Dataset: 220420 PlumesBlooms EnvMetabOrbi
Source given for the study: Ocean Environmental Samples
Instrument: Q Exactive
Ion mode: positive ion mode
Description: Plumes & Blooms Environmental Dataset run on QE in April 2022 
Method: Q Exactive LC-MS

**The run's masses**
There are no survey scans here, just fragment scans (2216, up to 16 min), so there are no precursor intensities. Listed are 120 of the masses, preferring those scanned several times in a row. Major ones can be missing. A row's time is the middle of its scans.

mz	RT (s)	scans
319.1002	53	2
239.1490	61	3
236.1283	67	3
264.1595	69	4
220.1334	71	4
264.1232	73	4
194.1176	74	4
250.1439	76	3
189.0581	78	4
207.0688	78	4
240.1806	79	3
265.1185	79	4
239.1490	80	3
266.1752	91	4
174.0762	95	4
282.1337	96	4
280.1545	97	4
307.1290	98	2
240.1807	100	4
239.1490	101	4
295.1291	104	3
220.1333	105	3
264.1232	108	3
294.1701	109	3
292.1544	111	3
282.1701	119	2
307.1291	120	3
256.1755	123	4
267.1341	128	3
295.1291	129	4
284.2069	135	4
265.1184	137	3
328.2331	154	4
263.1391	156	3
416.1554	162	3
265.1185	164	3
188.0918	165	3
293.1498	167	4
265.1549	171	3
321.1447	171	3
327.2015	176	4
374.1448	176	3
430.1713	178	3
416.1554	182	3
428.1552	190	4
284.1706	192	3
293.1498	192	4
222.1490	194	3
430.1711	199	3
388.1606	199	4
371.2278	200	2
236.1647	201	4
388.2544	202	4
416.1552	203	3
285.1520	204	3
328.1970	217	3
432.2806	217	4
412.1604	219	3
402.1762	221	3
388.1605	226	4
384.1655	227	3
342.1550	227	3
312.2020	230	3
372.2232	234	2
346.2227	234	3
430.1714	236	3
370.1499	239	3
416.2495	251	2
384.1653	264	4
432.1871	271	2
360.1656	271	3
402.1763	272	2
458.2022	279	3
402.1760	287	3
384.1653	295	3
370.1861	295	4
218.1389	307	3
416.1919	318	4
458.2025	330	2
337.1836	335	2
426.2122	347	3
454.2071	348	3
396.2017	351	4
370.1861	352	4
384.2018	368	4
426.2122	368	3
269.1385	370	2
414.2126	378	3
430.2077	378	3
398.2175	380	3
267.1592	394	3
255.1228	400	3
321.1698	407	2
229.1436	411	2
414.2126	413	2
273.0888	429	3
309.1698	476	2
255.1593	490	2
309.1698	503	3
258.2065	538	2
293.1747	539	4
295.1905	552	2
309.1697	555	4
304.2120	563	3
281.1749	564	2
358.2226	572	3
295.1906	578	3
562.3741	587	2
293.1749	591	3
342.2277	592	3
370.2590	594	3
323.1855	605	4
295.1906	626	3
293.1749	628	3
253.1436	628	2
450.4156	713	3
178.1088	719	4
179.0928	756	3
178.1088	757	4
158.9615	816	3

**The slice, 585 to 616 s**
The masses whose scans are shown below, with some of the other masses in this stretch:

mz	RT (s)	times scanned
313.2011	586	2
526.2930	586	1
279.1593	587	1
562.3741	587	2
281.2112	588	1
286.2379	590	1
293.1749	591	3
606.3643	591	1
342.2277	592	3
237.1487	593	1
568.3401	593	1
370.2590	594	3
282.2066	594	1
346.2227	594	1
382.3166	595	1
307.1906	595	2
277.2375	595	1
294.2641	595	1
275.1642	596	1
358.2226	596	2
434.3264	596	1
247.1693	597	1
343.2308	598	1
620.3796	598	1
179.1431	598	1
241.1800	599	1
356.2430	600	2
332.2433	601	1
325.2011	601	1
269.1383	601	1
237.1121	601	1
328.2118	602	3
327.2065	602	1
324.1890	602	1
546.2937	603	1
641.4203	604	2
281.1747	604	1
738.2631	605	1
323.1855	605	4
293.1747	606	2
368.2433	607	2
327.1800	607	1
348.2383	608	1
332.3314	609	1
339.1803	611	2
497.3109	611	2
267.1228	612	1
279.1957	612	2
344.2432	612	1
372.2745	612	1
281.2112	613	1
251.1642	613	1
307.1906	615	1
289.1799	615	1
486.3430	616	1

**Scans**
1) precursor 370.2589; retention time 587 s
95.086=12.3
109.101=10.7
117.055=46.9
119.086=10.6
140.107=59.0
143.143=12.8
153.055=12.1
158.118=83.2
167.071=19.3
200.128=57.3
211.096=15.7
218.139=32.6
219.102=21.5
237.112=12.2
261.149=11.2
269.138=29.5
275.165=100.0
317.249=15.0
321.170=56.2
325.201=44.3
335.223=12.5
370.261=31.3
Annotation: Ion formula C20H36NO5+; adduct and structure open.
Peak formulas, by exact mass:
  m/z 370.261 C20H36NO5+ (precursor)
  m/z 335.223 C20H31O4+ (H2O + NH3 lost)
  m/z 325.201 C18H29O5+ (C2H7N lost)
  m/z 275.165 C17H23O3+
  m/z 269.138 C14H21O5+
  m/z 218.139 C10H20NO4+
  m/z 211.096 C11H15O4+
  m/z 200.128 C10H18NO3+
  m/z 167.071 C9H11O3+
  m/z 158.118 C8H16NO2+
  m/z 153.055 C8H9O3+
  m/z 143.143 C9H19O+
  m/z 119.086 C9H11+
  m/z 117.055 C5H9O3+
  m/z 109.101 C8H13+
  m/z 95.086 C7H11+

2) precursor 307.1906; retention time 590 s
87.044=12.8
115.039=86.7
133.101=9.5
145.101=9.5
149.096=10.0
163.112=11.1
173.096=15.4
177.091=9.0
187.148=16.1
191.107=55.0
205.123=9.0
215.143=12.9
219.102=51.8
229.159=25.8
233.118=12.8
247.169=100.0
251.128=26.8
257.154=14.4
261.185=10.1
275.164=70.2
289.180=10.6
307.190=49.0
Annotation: Ion formula C18H27O4+; adduct and structure open.
Peak formulas, by exact mass:
  m/z 307.190 C18H27O4+ (precursor)
  m/z 289.180 C18H25O3+ (H2O lost)
  m/z 275.164 C17H23O3+ (CH4O lost)
  m/z 261.185 C17H25O2+ (CH2O2 lost)
  m/z 257.154 C17H21O2+
  m/z 251.128 C14H19O4+ (C4H8 lost)
  m/z 247.169 C16H23O2+ (C2H4O2 lost)
  m/z 233.118 C14H17O3+ (C4H10O lost)
  m/z 229.159 C16H21O+ (C2H6O3 lost)
  m/z 219.102 C13H15O3+ (C5H12O lost)
  m/z 215.143 C15H19O+ (C3H8O3 lost)
  m/z 205.123 C13H17O2+
  m/z 191.107 C12H15O2+
  m/z 187.148 C14H19+
  m/z 177.091 C11H13O2+
  m/z 173.096 C12H13O+
  m/z 163.112 C11H15O+
  m/z 149.096 C10H13O+
  m/z 145.101 C11H13+
  m/z 133.101 C10H13+
  m/z 115.039 C5H7O3+
  m/z 87.044 C4H7O2+

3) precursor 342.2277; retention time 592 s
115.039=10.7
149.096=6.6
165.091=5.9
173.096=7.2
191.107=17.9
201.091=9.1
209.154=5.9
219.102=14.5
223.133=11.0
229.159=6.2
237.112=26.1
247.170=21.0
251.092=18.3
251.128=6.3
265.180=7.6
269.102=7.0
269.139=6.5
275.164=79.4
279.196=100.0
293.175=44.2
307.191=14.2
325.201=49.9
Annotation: Ion C18H32NO5+, likely [M+NH4]+ of C18H28O5; structure open.
Peak formulas, by exact mass:
  m/z 325.201 C18H29O5+ (NH3 lost)
  m/z 307.191 C18H27O4+ (H2O + NH3 lost)
  m/z 293.175 C17H25O4+
  m/z 279.196 C17H27O3+ (CH5NO2 lost)
  m/z 275.164 C17H23O3+
  m/z 269.139 C14H21O5+ (C4H11N lost)
  m/z 265.180 C16H25O3+ (C2H7NO2 lost)
  m/z 247.170 C16H23O2+
  m/z 229.159 C16H21O+
  m/z 223.133 C13H19O3+
  m/z 209.154 C13H21O2+
  m/z 173.096 C12H13O+
  m/z 165.091 C10H13O2+
  m/z 149.096 C10H13O+
  m/z 115.039 C5H7O3+

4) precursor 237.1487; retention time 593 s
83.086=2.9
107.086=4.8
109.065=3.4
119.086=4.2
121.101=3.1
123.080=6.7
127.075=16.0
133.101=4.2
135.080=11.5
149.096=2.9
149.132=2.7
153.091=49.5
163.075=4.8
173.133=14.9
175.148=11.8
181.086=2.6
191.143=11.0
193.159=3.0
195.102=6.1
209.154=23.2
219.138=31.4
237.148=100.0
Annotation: Ion formula C14H21O3+; adduct and structure open.
Peak formulas, by exact mass:
  m/z 237.148 C14H21O3+ (precursor)
  m/z 219.138 C14H19O2+ (H2O lost)
  m/z 209.154 C13H21O2+ (CO lost)
  m/z 195.102 C11H15O3+ (C3H6 lost)
  m/z 193.159 C13H21O+ (CO2 lost)
  m/z 191.143 C13H19O+ (CH2O2 lost)
  m/z 181.086 C10H13O3+ (C4H8 lost)
  m/z 175.148 C13H19+ (CH2O3 lost)
  m/z 173.133 C13H17+ (CH2O2 + H2O lost)
  m/z 163.075 C10H11O2+ (C4H10O lost)
  m/z 153.091 C9H13O2+ (C5H8O lost)
  m/z 149.132 C11H17+ (C3H4O3 lost)
  m/z 149.096 C10H13O+ (C4H8O2 lost)
  m/z 135.080 C9H11O+
  m/z 133.101 C10H13+
  m/z 127.075 C7H11O2+
  m/z 123.080 C8H11O+
  m/z 121.101 C9H13+
  m/z 119.086 C9H11+
  m/z 109.065 C7H9O+
  m/z 107.086 C8H11+
  m/z 83.086 C6H11+

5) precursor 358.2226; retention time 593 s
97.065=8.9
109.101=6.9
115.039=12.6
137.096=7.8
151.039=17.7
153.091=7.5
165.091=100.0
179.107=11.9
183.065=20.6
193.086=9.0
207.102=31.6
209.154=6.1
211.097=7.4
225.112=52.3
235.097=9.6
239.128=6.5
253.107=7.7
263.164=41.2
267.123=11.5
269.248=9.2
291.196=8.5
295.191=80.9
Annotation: Ion C18H32NO6+, likely [M+NH4]+ of C18H28O6; structure open.
Peak formulas, by exact mass:
  m/z 295.191 C17H27O4+ (CH5NO2 lost)
  m/z 263.164 C16H23O3+
  m/z 239.128 C13H19O4+
  m/z 225.112 C12H17O4+
  m/z 211.097 C11H15O4+
  m/z 209.154 C13H21O2+
  m/z 193.086 C11H13O3+
  m/z 183.065 C9H11O4+
  m/z 179.107 C11H15O2+
  m/z 165.091 C10H13O2+
  m/z 153.091 C9H13O2+
  m/z 151.039 C8H7O3+
  m/z 137.096 C9H13O+
  m/z 115.039 C5H7O3+
  m/z 109.101 C8H13+
  m/z 97.065 C6H9O+

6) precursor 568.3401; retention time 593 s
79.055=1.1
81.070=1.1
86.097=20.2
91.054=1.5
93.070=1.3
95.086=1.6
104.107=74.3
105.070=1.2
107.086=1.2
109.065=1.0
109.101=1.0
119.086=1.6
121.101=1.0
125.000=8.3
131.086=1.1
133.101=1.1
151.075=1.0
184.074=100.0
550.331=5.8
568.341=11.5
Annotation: [M+H]+ of LPC 22:6, C30H50NO7P (rule-based lipid annotation). The chain is known only by its carbons and double bonds.
Peak formulas, by exact mass:
  m/z 568.341 C30H51NO7P+ (precursor)
  m/z 550.331 C30H49NO6P+ (H2O lost)
  m/z 184.074 C5H15NO4P+
  m/z 125.000 C2H6O4P+
  m/z 104.107 C5H14NO+
  m/z 86.097 C5H12N+

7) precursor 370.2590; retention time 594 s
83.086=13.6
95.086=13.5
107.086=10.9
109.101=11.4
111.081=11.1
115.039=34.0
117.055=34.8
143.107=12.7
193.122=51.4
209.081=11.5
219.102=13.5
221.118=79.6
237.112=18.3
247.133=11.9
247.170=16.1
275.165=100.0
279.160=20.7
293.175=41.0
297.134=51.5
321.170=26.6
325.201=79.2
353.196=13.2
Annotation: Tentative composition C20H36NO5+.
Peak formulas, by exact mass:
  m/z 325.201 C18H29O5+ (C2H7N lost)
  m/z 293.175 C17H25O4+
  m/z 275.165 C17H23O3+
  m/z 193.122 C12H17O2+
  m/z 143.107 C8H15O2+
  m/z 117.055 C5H9O3+
  m/z 115.039 C5H7O3+
  m/z 111.081 C7H11O+
  m/z 109.101 C8H13+
  m/z 107.086 C8H11+
  m/z 95.086 C7H11+
  m/z 83.086 C6H11+

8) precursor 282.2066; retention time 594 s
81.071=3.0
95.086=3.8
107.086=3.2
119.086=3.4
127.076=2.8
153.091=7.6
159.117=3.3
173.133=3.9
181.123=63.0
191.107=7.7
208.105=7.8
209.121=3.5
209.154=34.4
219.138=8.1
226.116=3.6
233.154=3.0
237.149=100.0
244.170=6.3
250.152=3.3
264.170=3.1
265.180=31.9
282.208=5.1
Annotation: Ion formula C16H28NO3+; adduct and structure open.
Peak formulas, by exact mass:
  m/z 282.208 C16H28NO3+ (precursor)
  m/z 265.180 C16H25O3+ (NH3 lost)
  m/z 237.149 C14H21O3+ (C2H7N lost)
  m/z 219.138 C14H19O2+
  m/z 209.154 C13H21O2+ (C3H7NO lost)
  m/z 181.123 C11H17O2+
  m/z 153.091 C9H13O2+

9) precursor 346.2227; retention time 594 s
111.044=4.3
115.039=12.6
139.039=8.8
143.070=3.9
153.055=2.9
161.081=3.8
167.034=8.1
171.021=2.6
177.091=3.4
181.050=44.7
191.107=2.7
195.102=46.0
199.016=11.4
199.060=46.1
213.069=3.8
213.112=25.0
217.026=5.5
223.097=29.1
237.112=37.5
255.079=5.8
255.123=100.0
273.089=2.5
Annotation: Tentative composition C17H32NO6+. Another ion of the same compound would help confirm this. Much of the strong signal is not assigned to this ion.

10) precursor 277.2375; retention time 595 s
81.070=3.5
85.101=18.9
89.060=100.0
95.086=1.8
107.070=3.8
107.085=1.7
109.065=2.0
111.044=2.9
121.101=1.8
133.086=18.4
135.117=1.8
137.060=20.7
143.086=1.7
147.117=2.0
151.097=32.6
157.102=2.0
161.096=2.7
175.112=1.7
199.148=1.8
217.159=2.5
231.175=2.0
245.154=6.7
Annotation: Ion C15H33O4+, likely [M+H]+ of C15H32O4; structure open.
Structure candidates for C15H32O4 [M+H]+, most likely first:
  2-[2-(2-nonoxyethoxy)ethoxy]ethanol, CCCCCCCCCOCCOCCOCCO: 0.44
  not listed: 0.56
Peak formulas, by exact mass:
  m/z 151.097 C6H15O4+
  m/z 85.101 C6H13+

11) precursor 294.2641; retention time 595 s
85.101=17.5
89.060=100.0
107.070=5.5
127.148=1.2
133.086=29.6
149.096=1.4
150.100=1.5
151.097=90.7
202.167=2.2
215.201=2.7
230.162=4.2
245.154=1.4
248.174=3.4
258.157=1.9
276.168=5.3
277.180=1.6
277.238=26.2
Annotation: Comes out with scan 10, and together they fit one molecule, C15H32O4, as [M+H]+ there and [M+NH4]+ here. The ion is then C15H36NO4+.
Structure candidates for C15H32O4 [M+NH4]+, most likely first:
  2-[2-(2-nonoxyethoxy)ethoxy]ethanol, CCCCCCCCCOCCOCCOCCO: 0.45
  2-[2-[2-(7-methyloctoxy)ethoxy]ethoxy]ethanol, CC(C)CCCCCCOCCOCCOCCO: 0.04
  not listed: 0.51
Peak formulas, by exact mass:
  m/z 277.238 C15H33O4+ (NH3 lost)
  m/z 151.097 C6H15O4+
  m/z 107.070 C4H11O3+
  m/z 85.101 C6H13+

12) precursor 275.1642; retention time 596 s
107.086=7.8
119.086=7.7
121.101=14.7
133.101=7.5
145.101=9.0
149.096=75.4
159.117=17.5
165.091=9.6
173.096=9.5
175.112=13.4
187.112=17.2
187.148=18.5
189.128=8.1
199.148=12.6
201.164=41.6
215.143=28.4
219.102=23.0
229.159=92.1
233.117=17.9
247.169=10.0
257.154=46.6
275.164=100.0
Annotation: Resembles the [M+H]+ spectrum of Terrecyclic Acid (C=C1C(=O)CC2C3CCC(C(=O)O)C12CC3(C)C, m/z 249.1485); the precursor differs by +C2H2. Likely C17H22O3, observed as [M+H]+. Treat the relationship as a lead only.
Peak formulas, by exact mass:
  m/z 275.164 C17H23O3+ (precursor)
  m/z 257.154 C17H21O2+ (H2O lost)
  m/z 247.169 C16H23O2+ (CO lost)
  m/z 229.159 C16H21O+ (CH2O2 lost)
  m/z 219.102 C13H15O3+ (C4H8 lost)
  m/z 215.143 C15H19O+ (C2H4O2 lost)
  m/z 201.164 C15H21+ (C2H2O3 lost)
  m/z 189.128 C13H17O+ (C4H6O2 lost)
  m/z 187.148 C14H19+ (C3H4O3 lost)
  m/z 187.112 C13H15O+ (C4H8O2 lost)
  m/z 175.112 C12H15O+
  m/z 173.096 C12H13O+
  m/z 165.091 C10H13O2+
  m/z 159.117 C12H15+
  m/z 149.096 C10H13O+
  m/z 145.101 C11H13+
  m/z 133.101 C10H13+
  m/z 121.101 C9H13+
  m/z 119.086 C9H11+
  m/z 107.086 C8H11+

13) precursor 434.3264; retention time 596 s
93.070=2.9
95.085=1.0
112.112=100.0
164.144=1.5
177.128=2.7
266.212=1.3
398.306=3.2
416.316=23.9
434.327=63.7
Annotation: Ion formula C26H44NO4+; adduct and structure open.
Peak formulas, by exact mass:
  m/z 434.327 C26H44NO4+ (precursor)
  m/z 416.316 C26H42NO3+ (H2O lost)
  m/z 112.112 C7H14N+

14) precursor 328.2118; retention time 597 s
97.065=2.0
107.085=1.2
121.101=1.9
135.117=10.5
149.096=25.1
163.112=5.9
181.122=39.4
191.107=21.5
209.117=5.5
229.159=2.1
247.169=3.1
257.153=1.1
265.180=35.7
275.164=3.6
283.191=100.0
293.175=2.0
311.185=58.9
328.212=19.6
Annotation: Ion formula C17H30NO5+; adduct and structure open.
Peak formulas, by exact mass:
  m/z 328.212 C17H30NO5+ (precursor)
  m/z 311.185 C17H27O5+ (NH3 lost)
  m/z 283.191 C16H27O4+ (CH3NO lost)
  m/z 265.180 C16H25O3+ (CH5NO2 lost)
  m/z 209.117 C12H17O3+
  m/z 181.122 C11H17O2+
  m/z 163.112 C11H15O+
  m/z 149.096 C10H13O+
  m/z 135.117 C10H15+

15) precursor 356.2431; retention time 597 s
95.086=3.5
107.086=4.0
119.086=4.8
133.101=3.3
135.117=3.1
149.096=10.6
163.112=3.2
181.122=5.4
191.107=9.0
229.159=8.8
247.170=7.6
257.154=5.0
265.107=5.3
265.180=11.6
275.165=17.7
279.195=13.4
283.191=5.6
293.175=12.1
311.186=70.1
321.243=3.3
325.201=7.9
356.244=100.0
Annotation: Ion C19H34NO5+, likely [M+NH4]+ of C19H30O5; structure open.
Peak formulas, by exact mass:
  m/z 356.244 C19H34NO5+ (precursor)
  m/z 325.201 C18H29O5+ (CH5N lost)
  m/z 311.186 C17H27O5+ (C2H7N lost)
  m/z 293.175 C17H25O4+
  m/z 283.191 C16H27O4+ (C3H7NO lost)
  m/z 279.195 C17H27O3+ (C2H7NO2 lost)
  m/z 275.165 C17H23O3+
  m/z 265.180 C16H25O3+ (C3H9NO2 lost)
  m/z 257.154 C17H21O2+
  m/z 247.170 C16H23O2+
  m/z 229.159 C16H21O+
  m/z 191.107 C12H15O2+
  m/z 181.122 C11H17O2+
  m/z 163.112 C11H15O+
  m/z 149.096 C10H13O+
  m/z 135.117 C10H15+
  m/z 133.101 C10H13+
  m/z 119.086 C9H11+
  m/z 107.086 C8H11+
  m/z 95.086 C7H11+

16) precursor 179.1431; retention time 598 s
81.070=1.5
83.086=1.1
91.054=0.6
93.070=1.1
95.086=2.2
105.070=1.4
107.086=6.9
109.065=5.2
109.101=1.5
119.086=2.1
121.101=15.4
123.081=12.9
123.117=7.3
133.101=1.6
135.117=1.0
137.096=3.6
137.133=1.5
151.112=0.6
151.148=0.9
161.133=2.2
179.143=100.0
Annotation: Ion formula C12H19O+; adduct and structure open.
Peak formulas, by exact mass:
  m/z 179.143 C12H19O+ (precursor)
  m/z 161.133 C12H17+ (H2O lost)
  m/z 151.148 C11H19+ (CO lost)
  m/z 151.112 C10H15O+ (C2H4 lost)
  m/z 137.133 C10H17+ (C2H2O lost)
  m/z 137.096 C9H13O+ (C3H6 lost)
  m/z 135.117 C10H15+ (C2H4O lost)
  m/z 133.101 C10H13+ (C2H6O lost)
  m/z 123.117 C9H15+ (C3H4O lost)
  m/z 123.081 C8H11O+ (C4H8 lost)
  m/z 121.101 C9H13+ (C3H6O lost)
  m/z 119.086 C9H11+ (C3H8O lost)
  m/z 109.101 C8H13+ (C4H6O lost)
  m/z 109.065 C7H9O+ (C5H10 lost)
  m/z 107.086 C8H11+ (C4H8O lost)
  m/z 105.070 C8H9+ (C4H10O lost)
  m/z 95.086 C7H11+ (C5H8O lost)
  m/z 93.070 C7H9+ (C5H10O lost)
  m/z 83.086 C6H11+ (C6H8O lost)
  m/z 81.070 C6H9+ (C6H10O lost)

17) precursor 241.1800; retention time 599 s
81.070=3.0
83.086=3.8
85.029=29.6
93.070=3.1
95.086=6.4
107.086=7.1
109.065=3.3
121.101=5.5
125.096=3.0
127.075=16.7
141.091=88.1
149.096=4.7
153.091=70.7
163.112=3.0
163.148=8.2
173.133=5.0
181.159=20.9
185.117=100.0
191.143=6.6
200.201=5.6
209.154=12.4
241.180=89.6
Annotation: Ion formula C14H25O3+; adduct and structure open.
Peak formulas, by exact mass:
  m/z 241.180 C14H25O3+ (precursor)
  m/z 209.154 C13H21O2+ (CH4O lost)
  m/z 191.143 C13H19O+
  m/z 185.117 C10H17O3+ (C4H8 lost)
  m/z 181.159 C12H21O+ (C2H4O2 lost)
  m/z 173.133 C13H17+
  m/z 163.148 C12H19+ (C2H6O3 lost)
  m/z 153.091 C9H13O2+ (C5H12O lost)
  m/z 141.091 C8H13O2+
  m/z 127.075 C7H11O2+
  m/z 121.101 C9H13+
  m/z 107.086 C8H11+
  m/z 95.086 C7H11+
  m/z 85.029 C4H5O2+

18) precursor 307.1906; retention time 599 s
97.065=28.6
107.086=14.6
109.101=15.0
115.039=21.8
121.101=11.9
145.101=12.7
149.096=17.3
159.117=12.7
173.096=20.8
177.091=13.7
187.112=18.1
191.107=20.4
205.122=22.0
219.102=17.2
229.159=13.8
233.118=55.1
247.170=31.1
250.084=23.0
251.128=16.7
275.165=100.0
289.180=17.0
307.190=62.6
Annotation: Comes out with scan 3, and the two masses fit one molecule, C18H28O5, as [M+NH4]+ there and [M+H-H2O]+ here. So this ion is probably C18H27O4+.
Peak formulas, by exact mass:
  m/z 307.190 C18H27O4+ (precursor)
  m/z 289.180 C18H25O3+ (H2O lost)
  m/z 275.165 C17H23O3+ (CH4O lost)
  m/z 251.128 C14H19O4+ (C4H8 lost)
  m/z 247.170 C16H23O2+ (C2H4O2 lost)
  m/z 233.118 C14H17O3+ (C4H10O lost)
  m/z 229.159 C16H21O+ (C2H6O3 lost)
  m/z 219.102 C13H15O3+ (C5H12O lost)
  m/z 205.122 C13H17O2+
  m/z 191.107 C12H15O2+
  m/z 187.112 C13H15O+
  m/z 177.091 C11H13O2+
  m/z 173.096 C12H13O+
  m/z 159.117 C12H15+
  m/z 149.096 C10H13O+
  m/z 145.101 C11H13+
  m/z 121.101 C9H13+
  m/z 115.039 C5H7O3+
  m/z 109.101 C8H13+
  m/z 107.086 C8H11+
  m/z 97.065 C6H9O+

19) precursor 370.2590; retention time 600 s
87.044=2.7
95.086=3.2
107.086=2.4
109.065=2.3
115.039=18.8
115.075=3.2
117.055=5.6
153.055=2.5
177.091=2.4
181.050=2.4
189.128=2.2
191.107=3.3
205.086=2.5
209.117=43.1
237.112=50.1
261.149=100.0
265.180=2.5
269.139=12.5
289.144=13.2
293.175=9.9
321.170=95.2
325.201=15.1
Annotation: Ion C20H36NO5+, likely [M+NH4]+ of C20H32O5; structure open. Much of the strong signal is not assigned to this ion.

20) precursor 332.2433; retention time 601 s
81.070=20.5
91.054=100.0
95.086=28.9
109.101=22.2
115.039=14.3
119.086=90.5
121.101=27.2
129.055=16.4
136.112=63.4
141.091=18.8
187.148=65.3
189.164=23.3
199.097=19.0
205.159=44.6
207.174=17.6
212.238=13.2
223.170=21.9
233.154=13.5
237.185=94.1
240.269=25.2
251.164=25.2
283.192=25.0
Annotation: Ion formula C17H34NO5+; adduct and structure open.
Peak formulas, by exact mass:
  m/z 251.164 C15H23O3+
  m/z 237.185 C15H25O2+
  m/z 233.154 C15H21O2+
  m/z 223.170 C14H23O2+
  m/z 212.238 C14H30N+
  m/z 207.174 C14H23O+
  m/z 205.159 C14H21O+
  m/z 189.164 C14H21+
  m/z 187.148 C14H19+
  m/z 141.091 C8H13O2+
  m/z 129.055 C6H9O3+
  m/z 121.101 C9H13+
  m/z 119.086 C9H11+
  m/z 115.039 C5H7O3+
  m/z 109.101 C8H13+
  m/z 95.086 C7H11+
  m/z 91.054 C7H7+
  m/z 81.070 C6H9+

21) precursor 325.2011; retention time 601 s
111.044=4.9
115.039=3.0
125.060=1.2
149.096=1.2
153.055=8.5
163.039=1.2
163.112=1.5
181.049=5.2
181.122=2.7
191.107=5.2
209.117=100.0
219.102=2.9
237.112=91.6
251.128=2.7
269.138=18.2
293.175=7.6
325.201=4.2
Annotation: Tentative composition C18H29O5+.
Peak formulas, by exact mass:
  m/z 325.201 C18H29O5+ (precursor)
  m/z 293.175 C17H25O4+ (CH4O lost)
  m/z 269.138 C14H21O5+ (C4H8 lost)
  m/z 237.112 C13H17O4+ (C5H12O lost)
  m/z 209.117 C12H17O3+
  m/z 191.107 C12H15O2+
  m/z 181.049 C9H9O4+
  m/z 153.055 C8H9O3+
  m/z 111.044 C6H7O2+

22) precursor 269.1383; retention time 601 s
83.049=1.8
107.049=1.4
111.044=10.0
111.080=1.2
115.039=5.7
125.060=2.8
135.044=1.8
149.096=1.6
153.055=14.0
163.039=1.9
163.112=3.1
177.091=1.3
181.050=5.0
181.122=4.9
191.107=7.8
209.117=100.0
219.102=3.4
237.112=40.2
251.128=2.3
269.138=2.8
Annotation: Ion formula C14H21O5+; adduct and structure open.
Peak formulas, by exact mass:
  m/z 269.138 C14H21O5+ (precursor)
  m/z 237.112 C13H17O4+ (CH4O lost)
  m/z 209.117 C12H17O3+ (C2H4O2 lost)
  m/z 191.107 C12H15O2+ (C2H6O3 lost)
  m/z 181.122 C11H17O2+ (C3H4O3 lost)
  m/z 181.050 C9H9O4+ (C5H12O lost)
  m/z 153.055 C8H9O3+
  m/z 115.039 C5H7O3+
  m/z 111.044 C6H7O2+

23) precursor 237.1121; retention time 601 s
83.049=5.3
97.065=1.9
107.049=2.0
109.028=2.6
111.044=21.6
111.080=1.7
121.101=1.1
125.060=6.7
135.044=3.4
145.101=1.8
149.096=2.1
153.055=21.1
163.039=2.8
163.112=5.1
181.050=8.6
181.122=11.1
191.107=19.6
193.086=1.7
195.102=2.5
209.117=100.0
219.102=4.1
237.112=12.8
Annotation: Ion formula C13H17O4+; adduct and structure open.
Peak formulas, by exact mass:
  m/z 237.112 C13H17O4+ (precursor)
  m/z 219.102 C13H15O3+ (H2O lost)
  m/z 209.117 C12H17O3+ (CO lost)
  m/z 191.107 C12H15O2+ (CH2O2 lost)
  m/z 181.122 C11H17O2+ (C2O2 lost)
  m/z 181.050 C9H9O4+ (C4H8 lost)
  m/z 163.112 C11H15O+ (C2H2O3 lost)
  m/z 153.055 C8H9O3+ (C5H8O lost)
  m/z 125.060 C7H9O2+
  m/z 111.044 C6H7O2+
  m/z 83.049 C5H7O+

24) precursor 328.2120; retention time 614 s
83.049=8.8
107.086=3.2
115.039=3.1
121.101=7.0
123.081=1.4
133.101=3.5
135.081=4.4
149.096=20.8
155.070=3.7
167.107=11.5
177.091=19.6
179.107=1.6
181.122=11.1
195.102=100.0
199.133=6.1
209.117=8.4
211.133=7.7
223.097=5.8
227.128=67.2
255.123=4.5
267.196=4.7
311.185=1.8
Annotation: Ion formula C17H30NO5+; adduct and structure open.
Peak formulas, by exact mass:
  m/z 267.196 C16H27O3+ (CH3NO2 lost)
  m/z 255.123 C13H19O5+ (C4H11N lost)
  m/z 227.128 C12H19O4+
  m/z 211.133 C12H19O3+
  m/z 209.117 C12H17O3+
  m/z 199.133 C11H19O3+
  m/z 195.102 C11H15O3+
  m/z 181.122 C11H17O2+
  m/z 177.091 C11H13O2+
  m/z 167.107 C10H15O2+
  m/z 149.096 C10H13O+
  m/z 135.081 C9H11O+
  m/z 121.101 C9H13+
  m/z 83.049 C5H7O+

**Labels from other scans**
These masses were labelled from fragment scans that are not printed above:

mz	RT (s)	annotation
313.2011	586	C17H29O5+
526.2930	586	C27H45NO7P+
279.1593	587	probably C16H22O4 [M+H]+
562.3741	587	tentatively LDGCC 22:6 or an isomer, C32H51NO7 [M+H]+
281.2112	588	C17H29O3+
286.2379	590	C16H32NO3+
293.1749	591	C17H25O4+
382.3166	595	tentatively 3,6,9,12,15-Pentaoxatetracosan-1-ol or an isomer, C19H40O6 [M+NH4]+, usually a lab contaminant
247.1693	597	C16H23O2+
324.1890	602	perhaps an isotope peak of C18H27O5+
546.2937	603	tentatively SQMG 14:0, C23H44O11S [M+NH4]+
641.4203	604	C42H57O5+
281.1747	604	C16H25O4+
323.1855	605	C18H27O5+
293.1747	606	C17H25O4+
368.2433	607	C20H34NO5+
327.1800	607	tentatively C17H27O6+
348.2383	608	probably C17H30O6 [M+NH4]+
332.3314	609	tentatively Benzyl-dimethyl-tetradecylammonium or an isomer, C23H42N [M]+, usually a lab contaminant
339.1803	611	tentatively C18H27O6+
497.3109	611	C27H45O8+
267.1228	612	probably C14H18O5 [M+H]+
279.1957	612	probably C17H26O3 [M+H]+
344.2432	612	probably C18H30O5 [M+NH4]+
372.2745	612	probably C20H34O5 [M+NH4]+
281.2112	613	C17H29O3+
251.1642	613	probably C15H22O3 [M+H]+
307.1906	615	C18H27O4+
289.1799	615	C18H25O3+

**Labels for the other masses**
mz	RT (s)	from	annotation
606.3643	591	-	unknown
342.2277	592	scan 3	probably C18H28O5 [M+NH4]+
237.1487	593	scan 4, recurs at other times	C14H21O3+ (perhaps background, or a peak's tail)
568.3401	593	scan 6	LPC 22:6, C30H50NO7P [M+H]+
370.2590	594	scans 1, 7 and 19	probably C20H32O5 [M+NH4]+ (the spectrum may be mixed)
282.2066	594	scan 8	C16H28NO3+
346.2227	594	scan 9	tentatively C17H32NO6+ (the spectrum may be mixed)
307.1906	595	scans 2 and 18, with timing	probably [M+H-H2O]+ of the molecule that gives 342.2277 (C18H28O5)
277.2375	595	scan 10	probably C15H32O4 [M+H]+
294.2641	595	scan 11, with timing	probably [M+NH4]+ of the molecule that gives 277.2375 (C15H32O4)
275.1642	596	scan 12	probably C17H22O3 [M+H]+
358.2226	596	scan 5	probably C18H28O6 [M+NH4]+
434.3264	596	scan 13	C26H44NO4+
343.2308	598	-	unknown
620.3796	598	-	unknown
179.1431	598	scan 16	C12H19O+
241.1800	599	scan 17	C14H25O3+
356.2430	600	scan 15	probably C19H30O5 [M+NH4]+
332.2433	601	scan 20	C17H34NO5+
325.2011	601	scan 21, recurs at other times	tentatively C18H29O5+ (perhaps background, or a peak's tail)
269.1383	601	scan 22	C14H21O5+
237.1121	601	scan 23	C13H17O4+
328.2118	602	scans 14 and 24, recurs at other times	C17H30NO5+ (perhaps background, or a peak's tail)
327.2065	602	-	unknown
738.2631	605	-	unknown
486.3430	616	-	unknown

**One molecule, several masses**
- At 592 s, 2 masses probably come from one molecule, C18H28O5: 342.2277 [M+NH4]+ and 307.1906 [M+H-H2O]+.
- At 595 s, 2 masses probably come from one molecule, C15H32O4: 277.2375 [M+H]+ and 294.2641 [M+NH4]+.